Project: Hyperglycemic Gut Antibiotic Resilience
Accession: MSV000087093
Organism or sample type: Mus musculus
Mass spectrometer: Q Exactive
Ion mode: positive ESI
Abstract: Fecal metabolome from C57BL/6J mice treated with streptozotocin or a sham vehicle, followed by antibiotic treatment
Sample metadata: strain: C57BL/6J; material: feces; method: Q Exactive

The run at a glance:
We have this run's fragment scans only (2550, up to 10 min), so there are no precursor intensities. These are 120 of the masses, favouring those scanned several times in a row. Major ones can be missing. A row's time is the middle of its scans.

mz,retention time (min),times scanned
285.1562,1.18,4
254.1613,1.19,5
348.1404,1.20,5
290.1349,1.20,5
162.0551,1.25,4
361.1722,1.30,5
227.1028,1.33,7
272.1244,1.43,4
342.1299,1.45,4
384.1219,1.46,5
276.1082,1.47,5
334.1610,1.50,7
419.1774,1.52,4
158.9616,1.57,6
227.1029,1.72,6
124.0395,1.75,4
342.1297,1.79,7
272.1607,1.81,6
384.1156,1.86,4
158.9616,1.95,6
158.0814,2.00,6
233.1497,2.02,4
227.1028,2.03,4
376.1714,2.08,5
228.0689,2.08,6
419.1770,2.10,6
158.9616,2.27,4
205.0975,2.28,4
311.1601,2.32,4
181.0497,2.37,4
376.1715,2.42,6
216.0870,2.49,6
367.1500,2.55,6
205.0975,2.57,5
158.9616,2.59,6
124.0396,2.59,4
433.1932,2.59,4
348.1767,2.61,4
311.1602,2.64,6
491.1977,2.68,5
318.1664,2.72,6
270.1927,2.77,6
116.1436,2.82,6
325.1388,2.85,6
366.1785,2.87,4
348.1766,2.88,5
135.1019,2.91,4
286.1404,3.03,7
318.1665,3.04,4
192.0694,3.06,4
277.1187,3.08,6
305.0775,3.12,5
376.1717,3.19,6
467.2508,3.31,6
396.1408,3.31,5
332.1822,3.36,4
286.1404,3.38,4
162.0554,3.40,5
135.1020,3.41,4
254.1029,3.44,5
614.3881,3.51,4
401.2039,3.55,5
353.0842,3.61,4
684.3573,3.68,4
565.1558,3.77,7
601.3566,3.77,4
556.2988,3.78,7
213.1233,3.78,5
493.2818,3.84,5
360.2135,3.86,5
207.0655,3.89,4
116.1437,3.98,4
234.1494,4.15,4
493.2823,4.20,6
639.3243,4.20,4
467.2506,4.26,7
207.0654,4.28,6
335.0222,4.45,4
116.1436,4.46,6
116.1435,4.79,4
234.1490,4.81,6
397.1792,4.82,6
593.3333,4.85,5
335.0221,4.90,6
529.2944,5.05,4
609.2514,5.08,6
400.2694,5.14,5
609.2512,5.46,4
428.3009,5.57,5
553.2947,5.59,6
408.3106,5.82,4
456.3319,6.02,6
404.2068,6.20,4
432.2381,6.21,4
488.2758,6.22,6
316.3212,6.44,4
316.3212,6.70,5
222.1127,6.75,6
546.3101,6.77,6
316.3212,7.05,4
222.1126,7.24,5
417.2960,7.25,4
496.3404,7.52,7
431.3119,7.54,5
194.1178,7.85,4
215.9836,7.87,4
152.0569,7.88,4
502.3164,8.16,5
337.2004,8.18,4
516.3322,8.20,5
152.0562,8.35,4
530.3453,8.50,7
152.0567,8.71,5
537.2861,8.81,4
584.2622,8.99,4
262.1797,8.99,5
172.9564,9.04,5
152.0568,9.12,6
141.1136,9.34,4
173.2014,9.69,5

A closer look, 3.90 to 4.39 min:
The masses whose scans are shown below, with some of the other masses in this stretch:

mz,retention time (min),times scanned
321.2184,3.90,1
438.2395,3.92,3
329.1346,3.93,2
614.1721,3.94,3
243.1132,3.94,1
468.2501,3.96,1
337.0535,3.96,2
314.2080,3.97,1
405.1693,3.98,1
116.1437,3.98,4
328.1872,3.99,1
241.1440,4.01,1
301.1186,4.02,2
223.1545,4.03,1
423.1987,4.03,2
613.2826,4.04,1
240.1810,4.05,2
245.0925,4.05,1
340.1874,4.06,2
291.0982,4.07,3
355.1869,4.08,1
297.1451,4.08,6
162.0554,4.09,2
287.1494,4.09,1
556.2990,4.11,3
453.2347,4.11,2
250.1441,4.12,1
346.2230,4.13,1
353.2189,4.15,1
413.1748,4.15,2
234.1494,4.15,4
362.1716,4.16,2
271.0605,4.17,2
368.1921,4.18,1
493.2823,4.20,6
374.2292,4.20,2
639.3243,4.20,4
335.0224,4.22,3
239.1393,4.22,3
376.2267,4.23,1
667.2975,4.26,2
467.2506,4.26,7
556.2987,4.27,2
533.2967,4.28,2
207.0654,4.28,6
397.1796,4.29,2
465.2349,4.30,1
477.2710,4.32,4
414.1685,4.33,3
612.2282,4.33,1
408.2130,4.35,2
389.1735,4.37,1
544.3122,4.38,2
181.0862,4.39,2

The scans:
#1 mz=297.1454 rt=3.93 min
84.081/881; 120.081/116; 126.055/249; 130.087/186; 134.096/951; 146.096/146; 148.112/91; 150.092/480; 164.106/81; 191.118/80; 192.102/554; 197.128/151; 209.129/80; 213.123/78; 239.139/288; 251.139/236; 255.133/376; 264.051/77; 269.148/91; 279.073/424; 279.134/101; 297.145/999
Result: Fragment formulas: 192.102 C11H14NO2+, 134.096 C9H12N+, 84.081 C5H10N+. C14H21N2O5+; most likely C14H20N2O5 as [M+H]+. No structure assigned. Class: Carboxylic acids and derivatives.

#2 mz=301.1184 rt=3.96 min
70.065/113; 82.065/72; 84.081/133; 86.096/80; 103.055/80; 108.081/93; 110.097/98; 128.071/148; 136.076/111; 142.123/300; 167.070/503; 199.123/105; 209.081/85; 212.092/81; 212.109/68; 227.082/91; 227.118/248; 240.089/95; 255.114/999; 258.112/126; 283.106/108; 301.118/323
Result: Neutral losses: HNCO to 258.112, C2H2O3 to 227.118. Low-mass fragments fit 136.076 C8H10NO+, 128.071 C6H10NO2+, 110.097 C7H12N+, 84.081 C5H10N+, 70.065 C4H8N+. No formula scored well. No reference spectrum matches.

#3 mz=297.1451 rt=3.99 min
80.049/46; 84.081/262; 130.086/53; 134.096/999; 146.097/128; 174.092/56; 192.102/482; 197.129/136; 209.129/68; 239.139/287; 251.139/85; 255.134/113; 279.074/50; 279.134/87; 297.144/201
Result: Peaks explained: 239.139 C12H19N2O3+, 197.129 C10H17N2O2+, 192.102 C11H14NO2+, 146.097 C10H12N+, 134.096 C9H12N+, 84.081 C5H10N+. C14H21N2O5+; most likely C14H20N2O5 as [M+H]+. No structure assigned. Class: Carboxylic acids and derivatives.
Structure candidates for C14H20N2O5 [M+H]+, most likely first: CC(=O)NC(CCCCn1cccc1C(=O)CO)C(=O)O (in silico): 11%; CC(=O)NC(CCCCn1c(C=O)ccc1CO)C(=O)O (in silico): 3%; not listed: 86%

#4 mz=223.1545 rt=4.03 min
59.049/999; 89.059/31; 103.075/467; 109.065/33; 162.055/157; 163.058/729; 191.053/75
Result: Fragments: 103.075 C5H11O2+, 59.049 C3H7O+. Likely Tetraglyme, COCCOCCOCCOCCOC (C10H22O5, [M+H]+).
Structure candidates for C10H22O5 [M+H]+, most likely first: Tetraglyme, COCCOCCOCCOCCOC: 73%; not listed: 27%

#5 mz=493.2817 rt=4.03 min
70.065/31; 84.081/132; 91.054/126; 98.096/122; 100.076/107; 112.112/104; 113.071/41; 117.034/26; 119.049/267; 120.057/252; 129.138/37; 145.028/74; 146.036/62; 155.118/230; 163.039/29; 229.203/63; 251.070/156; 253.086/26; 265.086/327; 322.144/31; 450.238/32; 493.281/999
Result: Fragments: 265.086 C17H13O3+, 119.049 C8H7O+. C28H37N4O4+; most likely C28H36N4O4 as [M+H]+. No structure assigned.
Structure candidates for C28H36N4O4 [M+H]+, most likely first: O=C1C2c3cc(ccc3OC2c2ccc(O)cc2)C2CC(O)=NCCCN1CCCCNCCCN2: 24%; O=C1CC2NCCCNCCCCN(CCCN1)C(=O)C=Cc1ccc(O)c(c1)Oc1ccc2cc1: 20%; O=C1CC2NCCCNCCCCN(CCCN1)C(=O)C1c3c(cccc32)OC1c1ccc(O)cc1: 6%; O=C1CC2NCCCCNCCCN(CCCN1)C(=O)C1c3cc2ccc3OC1c1ccc(O)cc1: 3%; not listed: 47%

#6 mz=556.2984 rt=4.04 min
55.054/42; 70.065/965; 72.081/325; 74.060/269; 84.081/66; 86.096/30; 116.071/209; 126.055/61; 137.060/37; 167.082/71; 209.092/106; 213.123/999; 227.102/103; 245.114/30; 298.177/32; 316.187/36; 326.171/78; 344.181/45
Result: Assigned ions: 213.123 C10H17N2O3+, 72.081 C4H10N+, 70.065 C4H8N+. C25H42N5O9+; most likely C25H41N5O9 as [M+H]+. No structure assigned. Class: Polypeptides.
Structure candidates for C25H41N5O9 [M+H]+, most likely first: CC(=O)NC(C(=O)NC(C(=O)NC(C(=O)N1CCCC1C(=O)N1CCCC1C(=O)O)C(C)C)C(C)O)C(C)O (in silico): 20%; not listed: 80%

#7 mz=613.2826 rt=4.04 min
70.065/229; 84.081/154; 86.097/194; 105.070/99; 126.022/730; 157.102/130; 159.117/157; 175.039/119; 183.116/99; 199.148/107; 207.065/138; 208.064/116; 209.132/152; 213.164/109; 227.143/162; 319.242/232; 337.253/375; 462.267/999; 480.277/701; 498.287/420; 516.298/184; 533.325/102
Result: Neutral losses: SO3 to 533.325. Peaks explained: 516.298 C26H46NO7S+, 227.143 C16H19O+, 159.117 C12H15+, 126.022 C2H8NO3S+, 86.097 C5H12N+, 70.065 C4H8N+. Ion formula C26H49N2O10S2+; adduct and structure open. Class: Steroids and steroid derivatives.

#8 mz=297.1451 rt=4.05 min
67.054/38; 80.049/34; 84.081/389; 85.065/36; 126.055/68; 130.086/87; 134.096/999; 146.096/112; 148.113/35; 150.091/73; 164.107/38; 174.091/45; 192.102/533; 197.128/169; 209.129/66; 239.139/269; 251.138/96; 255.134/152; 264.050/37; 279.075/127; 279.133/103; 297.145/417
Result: Ion formula C14H21N2O5+; adduct and structure open. Class: Carboxylic acids and derivatives.

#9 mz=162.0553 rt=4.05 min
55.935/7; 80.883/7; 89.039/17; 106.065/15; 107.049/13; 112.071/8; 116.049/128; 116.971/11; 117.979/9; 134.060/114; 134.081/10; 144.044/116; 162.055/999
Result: Fragments: 144.044 C9H6NO+, 134.060 C8H8NO+, 116.049 C8H6N+, 89.039 C7H5+. Ion formula C9H8NO2+; adduct and structure open. Class: Quinolines and derivatives.

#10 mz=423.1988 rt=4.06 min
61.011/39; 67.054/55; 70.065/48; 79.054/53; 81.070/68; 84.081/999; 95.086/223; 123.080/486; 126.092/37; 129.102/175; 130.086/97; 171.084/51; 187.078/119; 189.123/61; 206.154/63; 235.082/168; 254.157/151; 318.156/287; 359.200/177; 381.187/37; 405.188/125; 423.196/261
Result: Neutral losses: H2O to 405.188. C18H35N2O5S2+; most likely C18H34N2O5S2 as [M+H]+. No structure assigned. Class: Carboxylic acids and derivatives.

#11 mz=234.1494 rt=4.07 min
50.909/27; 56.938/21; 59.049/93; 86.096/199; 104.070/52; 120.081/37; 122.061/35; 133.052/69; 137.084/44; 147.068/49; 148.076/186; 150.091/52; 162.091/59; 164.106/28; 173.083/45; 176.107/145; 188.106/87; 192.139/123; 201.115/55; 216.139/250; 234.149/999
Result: Ion formula C14H20NO2+; adduct and structure open.

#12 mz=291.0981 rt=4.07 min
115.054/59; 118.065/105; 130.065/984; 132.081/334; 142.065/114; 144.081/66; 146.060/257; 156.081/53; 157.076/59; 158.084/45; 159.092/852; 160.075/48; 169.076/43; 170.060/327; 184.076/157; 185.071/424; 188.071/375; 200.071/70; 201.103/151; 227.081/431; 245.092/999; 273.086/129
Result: Neutral losses: H2O to 273.086, CH2O2 to 245.092, CH2O2 + H2O to 227.081. Peaks explained: 245.092 C13H13N2O3+, 227.081 C13H11N2O2+, 159.092 C10H11N2+, 130.065 C9H8N+. [M+H]+ of C14H14N2O5; best candidate, uncertain: Malonyltryptophan, O=C(O)CC(=O)NC(Cc1c[nH]c2ccccc12)C(=O)O.
Structure candidates for C14H14N2O5 [M+H]+, most likely first: Malonyltryptophan, O=C(O)CC(=O)NC(Cc1c[nH]c2ccccc12)C(=O)O: 68%; not listed: 32%

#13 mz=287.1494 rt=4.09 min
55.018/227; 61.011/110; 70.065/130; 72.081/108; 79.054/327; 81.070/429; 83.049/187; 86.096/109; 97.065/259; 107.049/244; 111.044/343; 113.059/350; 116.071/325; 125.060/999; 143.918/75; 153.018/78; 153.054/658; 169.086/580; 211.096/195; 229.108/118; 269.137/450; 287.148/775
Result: Neutral losses: H2O to 269.137. Low-mass fragments fit 169.086 C9H13O3+, 153.054 C8H9O3+, 125.060 C7H9O2+, 113.059 C6H9O2+, 81.070 C6H9+. No formula scored well. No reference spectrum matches.

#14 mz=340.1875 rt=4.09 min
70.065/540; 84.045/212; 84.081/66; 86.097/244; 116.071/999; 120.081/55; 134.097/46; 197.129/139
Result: [M+H]+ of C16H25N3O5; a weak lead is CCC(C)C(NC(=O)C1CCC(=O)N1)C(=O)N1CCCC1C(=O)O or something close to it.

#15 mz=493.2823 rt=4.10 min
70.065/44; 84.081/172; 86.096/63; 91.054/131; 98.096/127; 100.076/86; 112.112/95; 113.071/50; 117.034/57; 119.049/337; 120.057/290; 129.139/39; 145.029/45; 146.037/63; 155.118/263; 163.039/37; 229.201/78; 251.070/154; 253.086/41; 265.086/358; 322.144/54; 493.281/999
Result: Assigned product ions: 265.086 C17H13O3+, 155.118 C8H15N2O+, 119.049 C8H7O+, 84.081 C5H10N+. C28H37N4O4+; most likely C28H36N4O4 as [M+H]+. No structure assigned.
Structure candidates for C28H36N4O4 [M+H]+, most likely first: O=C1C2c3cc(ccc3OC2c2ccc(O)cc2)C2CC(O)=NCCCN1CCCCNCCCN2: 24%; O=C1CC2NCCCNCCCCN(CCCN1)C(=O)C=Cc1ccc(O)c(c1)Oc1ccc2cc1: 20%; O=C1CC2NCCCNCCCCN(CCCN1)C(=O)C1c3c(cccc32)OC1c1ccc(O)cc1: 6%; O=C1CC2NCCCCNCCCN(CCCN1)C(=O)C1c3cc2ccc3OC1c1ccc(O)cc1: 3%; not listed: 47%

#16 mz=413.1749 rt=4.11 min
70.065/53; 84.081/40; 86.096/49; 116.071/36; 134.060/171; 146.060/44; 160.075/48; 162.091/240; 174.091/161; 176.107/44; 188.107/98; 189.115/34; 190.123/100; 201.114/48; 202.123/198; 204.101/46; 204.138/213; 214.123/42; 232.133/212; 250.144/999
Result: Low-mass fragments fit 70.065 C4H8N+. Tentative formulas, best first: C19H29N2O6S+, score 0.26. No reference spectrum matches.

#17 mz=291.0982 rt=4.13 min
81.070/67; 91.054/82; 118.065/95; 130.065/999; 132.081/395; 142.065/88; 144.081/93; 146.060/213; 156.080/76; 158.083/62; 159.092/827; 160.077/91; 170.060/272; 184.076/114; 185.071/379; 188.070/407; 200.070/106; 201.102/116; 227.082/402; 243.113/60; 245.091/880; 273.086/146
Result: Neutral losses: CH2O2 to 245.091, CH2O2 + H2O to 227.082. Assigned product ions: 245.091 C13H13N2O3+, 130.065 C9H8N+. [M+H]+ of C14H14N2O5; best candidate, uncertain: Malonyltryptophan, O=C(O)CC(=O)NC(Cc1c[nH]c2ccccc12)C(=O)O. Class: Carboxylic acids and derivatives.
Structure candidates for C14H14N2O5 [M+H]+, most likely first: Malonyltryptophan, O=C(O)CC(=O)NC(Cc1c[nH]c2ccccc12)C(=O)O: 67%; not listed: 33%

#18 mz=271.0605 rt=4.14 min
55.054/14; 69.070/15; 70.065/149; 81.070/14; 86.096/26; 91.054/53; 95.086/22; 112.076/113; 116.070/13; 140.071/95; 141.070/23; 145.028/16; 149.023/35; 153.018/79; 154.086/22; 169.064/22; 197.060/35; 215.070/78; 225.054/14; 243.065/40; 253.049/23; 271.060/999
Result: Neutral losses: H2O to 253.049, CO to 243.065, C2H2O3 to 197.060. Low-mass fragments fit 140.071 C7H10NO2+, 112.076 C6H10NO+, 91.054 C7H7+, 86.096 C5H12N+, 70.065 C4H8N+. Possible markers: 91.054 (benzyl or tropylium), 86.096 (leucine or isoleucine immonium), 70.065 (proline immonium). No formula scored well. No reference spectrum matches.

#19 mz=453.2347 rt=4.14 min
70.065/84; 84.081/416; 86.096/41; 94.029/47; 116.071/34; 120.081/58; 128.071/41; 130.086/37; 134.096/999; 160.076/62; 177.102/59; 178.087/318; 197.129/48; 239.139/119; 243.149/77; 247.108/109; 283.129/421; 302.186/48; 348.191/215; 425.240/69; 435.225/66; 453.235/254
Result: Assigned ions: 348.191 C18H26N3O4+, 283.129 C13H19N2O5+, 239.139 C12H19N2O3+, 178.087 C10H12NO2+, 134.096 C9H12N+, 84.081 C5H10N+. Tentative composition C21H33N4O7+.

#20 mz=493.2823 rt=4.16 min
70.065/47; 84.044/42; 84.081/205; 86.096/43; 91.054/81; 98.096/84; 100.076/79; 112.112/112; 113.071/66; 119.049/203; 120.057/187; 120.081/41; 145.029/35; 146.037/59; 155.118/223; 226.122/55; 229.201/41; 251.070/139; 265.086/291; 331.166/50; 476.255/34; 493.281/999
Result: Neutral losses: NH3 to 476.255. Fragments: 265.086 C17H13O3+, 251.070 C16H11O3+, 155.118 C8H15N2O+, 119.049 C8H7O+, 112.112 C7H14N+, 84.081 C5H10N+. C28H37N4O4+; most likely C28H36N4O4 as [M+H]+. No structure assigned.
Structure candidates for C28H36N4O4 [M+H]+, most likely first: O=C1C2c3cc(ccc3OC2c2ccc(O)cc2)C2CC(O)=NCCCN1CCCCNCCCN2: 24%; O=C1CC2NCCCNCCCCN(CCCN1)C(=O)C=Cc1ccc(O)c(c1)Oc1ccc2cc1: 20%; O=C1CC2NCCCNCCCCN(CCCN1)C(=O)C1c3c(cccc32)OC1c1ccc(O)cc1: 6%; O=C1CC2NCCCCNCCCN(CCCN1)C(=O)C1c3cc2ccc3OC1c1ccc(O)cc1: 3%; not listed: 47%

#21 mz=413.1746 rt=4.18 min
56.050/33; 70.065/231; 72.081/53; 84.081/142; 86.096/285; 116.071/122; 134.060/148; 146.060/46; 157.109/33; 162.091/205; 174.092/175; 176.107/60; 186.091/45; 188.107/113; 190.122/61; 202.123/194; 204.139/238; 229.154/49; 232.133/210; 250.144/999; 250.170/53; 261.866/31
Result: C19H29N2O6S+; most likely C19H28N2O6S as [M+H]+. No structure assigned. This scan alone may not settle the call.
Structure candidates for C19H28N2O6S [M+H]+, most likely first: CC(C)(CO)C(O)C(=O)NCCC(=O)NCCSC(=O)Cc1ccc(O)cc1 (in silico): 13%; not listed: 87%

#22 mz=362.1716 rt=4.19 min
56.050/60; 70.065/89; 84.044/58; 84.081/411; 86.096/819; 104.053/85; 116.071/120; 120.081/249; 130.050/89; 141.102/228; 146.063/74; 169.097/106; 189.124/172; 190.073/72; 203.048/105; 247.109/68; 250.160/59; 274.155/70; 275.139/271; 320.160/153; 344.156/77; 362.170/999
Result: Neutral losses: C2H2O to 320.160. Tentative composition C18H24N3O5+. This scan alone may not settle the call.

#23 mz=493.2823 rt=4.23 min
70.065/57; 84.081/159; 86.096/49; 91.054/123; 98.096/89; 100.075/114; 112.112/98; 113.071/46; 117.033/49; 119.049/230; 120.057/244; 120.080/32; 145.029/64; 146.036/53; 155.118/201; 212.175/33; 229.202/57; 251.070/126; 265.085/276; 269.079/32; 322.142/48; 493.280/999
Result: Fragment formulas: 265.085 C17H13O3+, 119.049 C8H7O+. C28H37N4O4+; most likely C28H36N4O4 as [M+H]+. No structure assigned.
Structure candidates for C28H36N4O4 [M+H]+, most likely first: O=C1C2c3cc(ccc3OC2c2ccc(O)cc2)C2CC(O)=NCCCN1CCCCNCCCN2: 24%; O=C1CC2NCCCNCCCCN(CCCN1)C(=O)C=Cc1ccc(O)c(c1)Oc1ccc2cc1: 20%; O=C1CC2NCCCNCCCCN(CCCN1)C(=O)C1c3c(cccc32)OC1c1ccc(O)cc1: 6%; O=C1CC2NCCCCNCCCN(CCCN1)C(=O)C1c3cc2ccc3OC1c1ccc(O)cc1: 3%; not listed: 47%

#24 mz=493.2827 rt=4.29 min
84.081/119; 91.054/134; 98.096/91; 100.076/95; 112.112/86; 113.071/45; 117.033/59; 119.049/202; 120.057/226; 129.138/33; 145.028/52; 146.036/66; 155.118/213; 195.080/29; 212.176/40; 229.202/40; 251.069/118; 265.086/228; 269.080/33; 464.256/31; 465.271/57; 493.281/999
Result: C28H37N4O4+; most likely C28H36N4O4 as [M+H]+. No structure assigned.
Structure candidates for C28H36N4O4 [M+H]+, most likely first: O=C1C2c3cc(ccc3OC2c2ccc(O)cc2)C2CC(O)=NCCCN1CCCCNCCCN2: 24%; O=C1CC2NCCCNCCCCN(CCCN1)C(=O)C=Cc1ccc(O)c(c1)Oc1ccc2cc1: 20%; O=C1CC2NCCCNCCCCN(CCCN1)C(=O)C1c3c(cccc32)OC1c1ccc(O)cc1: 6%; O=C1CC2NCCCCNCCCN(CCCN1)C(=O)C1c3cc2ccc3OC1c1ccc(O)cc1: 3%; not listed: 47%

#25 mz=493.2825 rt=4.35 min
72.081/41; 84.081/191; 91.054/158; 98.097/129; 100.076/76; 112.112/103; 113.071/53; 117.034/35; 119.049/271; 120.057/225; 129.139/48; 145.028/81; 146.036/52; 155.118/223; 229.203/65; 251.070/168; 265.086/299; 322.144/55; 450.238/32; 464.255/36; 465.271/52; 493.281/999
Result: Fragment formulas: 265.086 C17H13O3+, 155.118 C8H15N2O+, 119.049 C8H7O+, 84.081 C5H10N+. C28H37N4O4+; most likely C28H36N4O4 as [M+H]+. No structure assigned.
Structure candidates for C28H36N4O4 [M+H]+, most likely first: O=C1C2c3cc(ccc3OC2c2ccc(O)cc2)C2CC(O)=NCCCN1CCCCNCCCN2: 24%; O=C1CC2NCCCNCCCCN(CCCN1)C(=O)C=Cc1ccc(O)c(c1)Oc1ccc2cc1: 20%; O=C1CC2NCCCNCCCCN(CCCN1)C(=O)C1c3c(cccc32)OC1c1ccc(O)cc1: 6%; O=C1CC2NCCCCNCCCN(CCCN1)C(=O)C1c3cc2ccc3OC1c1ccc(O)cc1: 3%; not listed: 47%

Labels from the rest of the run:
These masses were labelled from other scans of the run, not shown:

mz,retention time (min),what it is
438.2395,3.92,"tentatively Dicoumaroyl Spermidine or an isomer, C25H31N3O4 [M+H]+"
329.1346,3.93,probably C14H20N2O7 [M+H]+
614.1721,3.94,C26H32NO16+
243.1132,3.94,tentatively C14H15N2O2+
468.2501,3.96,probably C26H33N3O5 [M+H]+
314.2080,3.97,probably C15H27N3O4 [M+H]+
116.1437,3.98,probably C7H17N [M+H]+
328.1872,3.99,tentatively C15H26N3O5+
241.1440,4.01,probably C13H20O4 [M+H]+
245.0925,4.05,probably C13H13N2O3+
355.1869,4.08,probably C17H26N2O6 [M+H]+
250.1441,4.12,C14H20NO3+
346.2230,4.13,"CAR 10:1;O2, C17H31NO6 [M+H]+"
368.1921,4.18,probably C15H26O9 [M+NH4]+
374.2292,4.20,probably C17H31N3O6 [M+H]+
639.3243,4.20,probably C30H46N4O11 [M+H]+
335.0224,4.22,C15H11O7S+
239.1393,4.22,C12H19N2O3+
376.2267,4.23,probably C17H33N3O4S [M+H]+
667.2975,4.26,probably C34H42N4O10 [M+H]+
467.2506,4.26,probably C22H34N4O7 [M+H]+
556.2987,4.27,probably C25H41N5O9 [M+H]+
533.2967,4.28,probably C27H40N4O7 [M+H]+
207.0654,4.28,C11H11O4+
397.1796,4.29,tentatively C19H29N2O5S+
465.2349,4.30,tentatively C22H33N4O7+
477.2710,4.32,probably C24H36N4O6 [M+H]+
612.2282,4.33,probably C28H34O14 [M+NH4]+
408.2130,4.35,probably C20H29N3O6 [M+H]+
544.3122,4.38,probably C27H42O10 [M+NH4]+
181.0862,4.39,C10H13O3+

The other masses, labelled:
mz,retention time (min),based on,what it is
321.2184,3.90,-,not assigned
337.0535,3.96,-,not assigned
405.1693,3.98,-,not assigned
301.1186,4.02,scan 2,not assigned
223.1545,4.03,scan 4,"likely Tetraglyme, C10H22O5 [M+H]+, usually a lab contaminant"
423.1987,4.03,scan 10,probably C18H34N2O5S2 [M+H]+
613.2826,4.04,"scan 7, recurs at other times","C26H49N2O10S2+ (perhaps background, or a peak's tail)"
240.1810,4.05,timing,"probably [M+NH4]+ of the molecule that gives 223.1545 (likely Tetraglyme), usually a lab contaminant"
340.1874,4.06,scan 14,"tentatively CCC(C)C(NC(=O)C1CCC(=O)N1)C(=O)N1CCCC1C(=O)O or an isomer, C16H25N3O5 [M+H]+"
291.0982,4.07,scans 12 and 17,"tentatively Malonyltryptophan, C14H14N2O5 [M+H]+"
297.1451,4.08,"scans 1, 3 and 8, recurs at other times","probably C14H20N2O5 [M+H]+ (perhaps background, or a peak's tail)"
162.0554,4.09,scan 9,C9H8NO2+
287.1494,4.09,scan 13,not assigned
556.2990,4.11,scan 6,probably C25H41N5O9 [M+H]+
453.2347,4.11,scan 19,tentatively C21H33N4O7+
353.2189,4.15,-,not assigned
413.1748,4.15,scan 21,probably C19H28N2O6S [M+H]+
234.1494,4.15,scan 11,C14H20NO2+
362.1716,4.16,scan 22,tentatively C18H24N3O5+
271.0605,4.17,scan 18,not assigned
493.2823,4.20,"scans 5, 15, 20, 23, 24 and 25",probably C28H36N4O4 [M+H]+
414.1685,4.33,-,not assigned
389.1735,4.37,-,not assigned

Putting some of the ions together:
- At 4.03 min, 2 masses probably come from one molecule, likely Tetraglyme (C10H22O5), usually a lab contaminant: 223.1545 [M+H]+ and 240.1810 [M+NH4]+.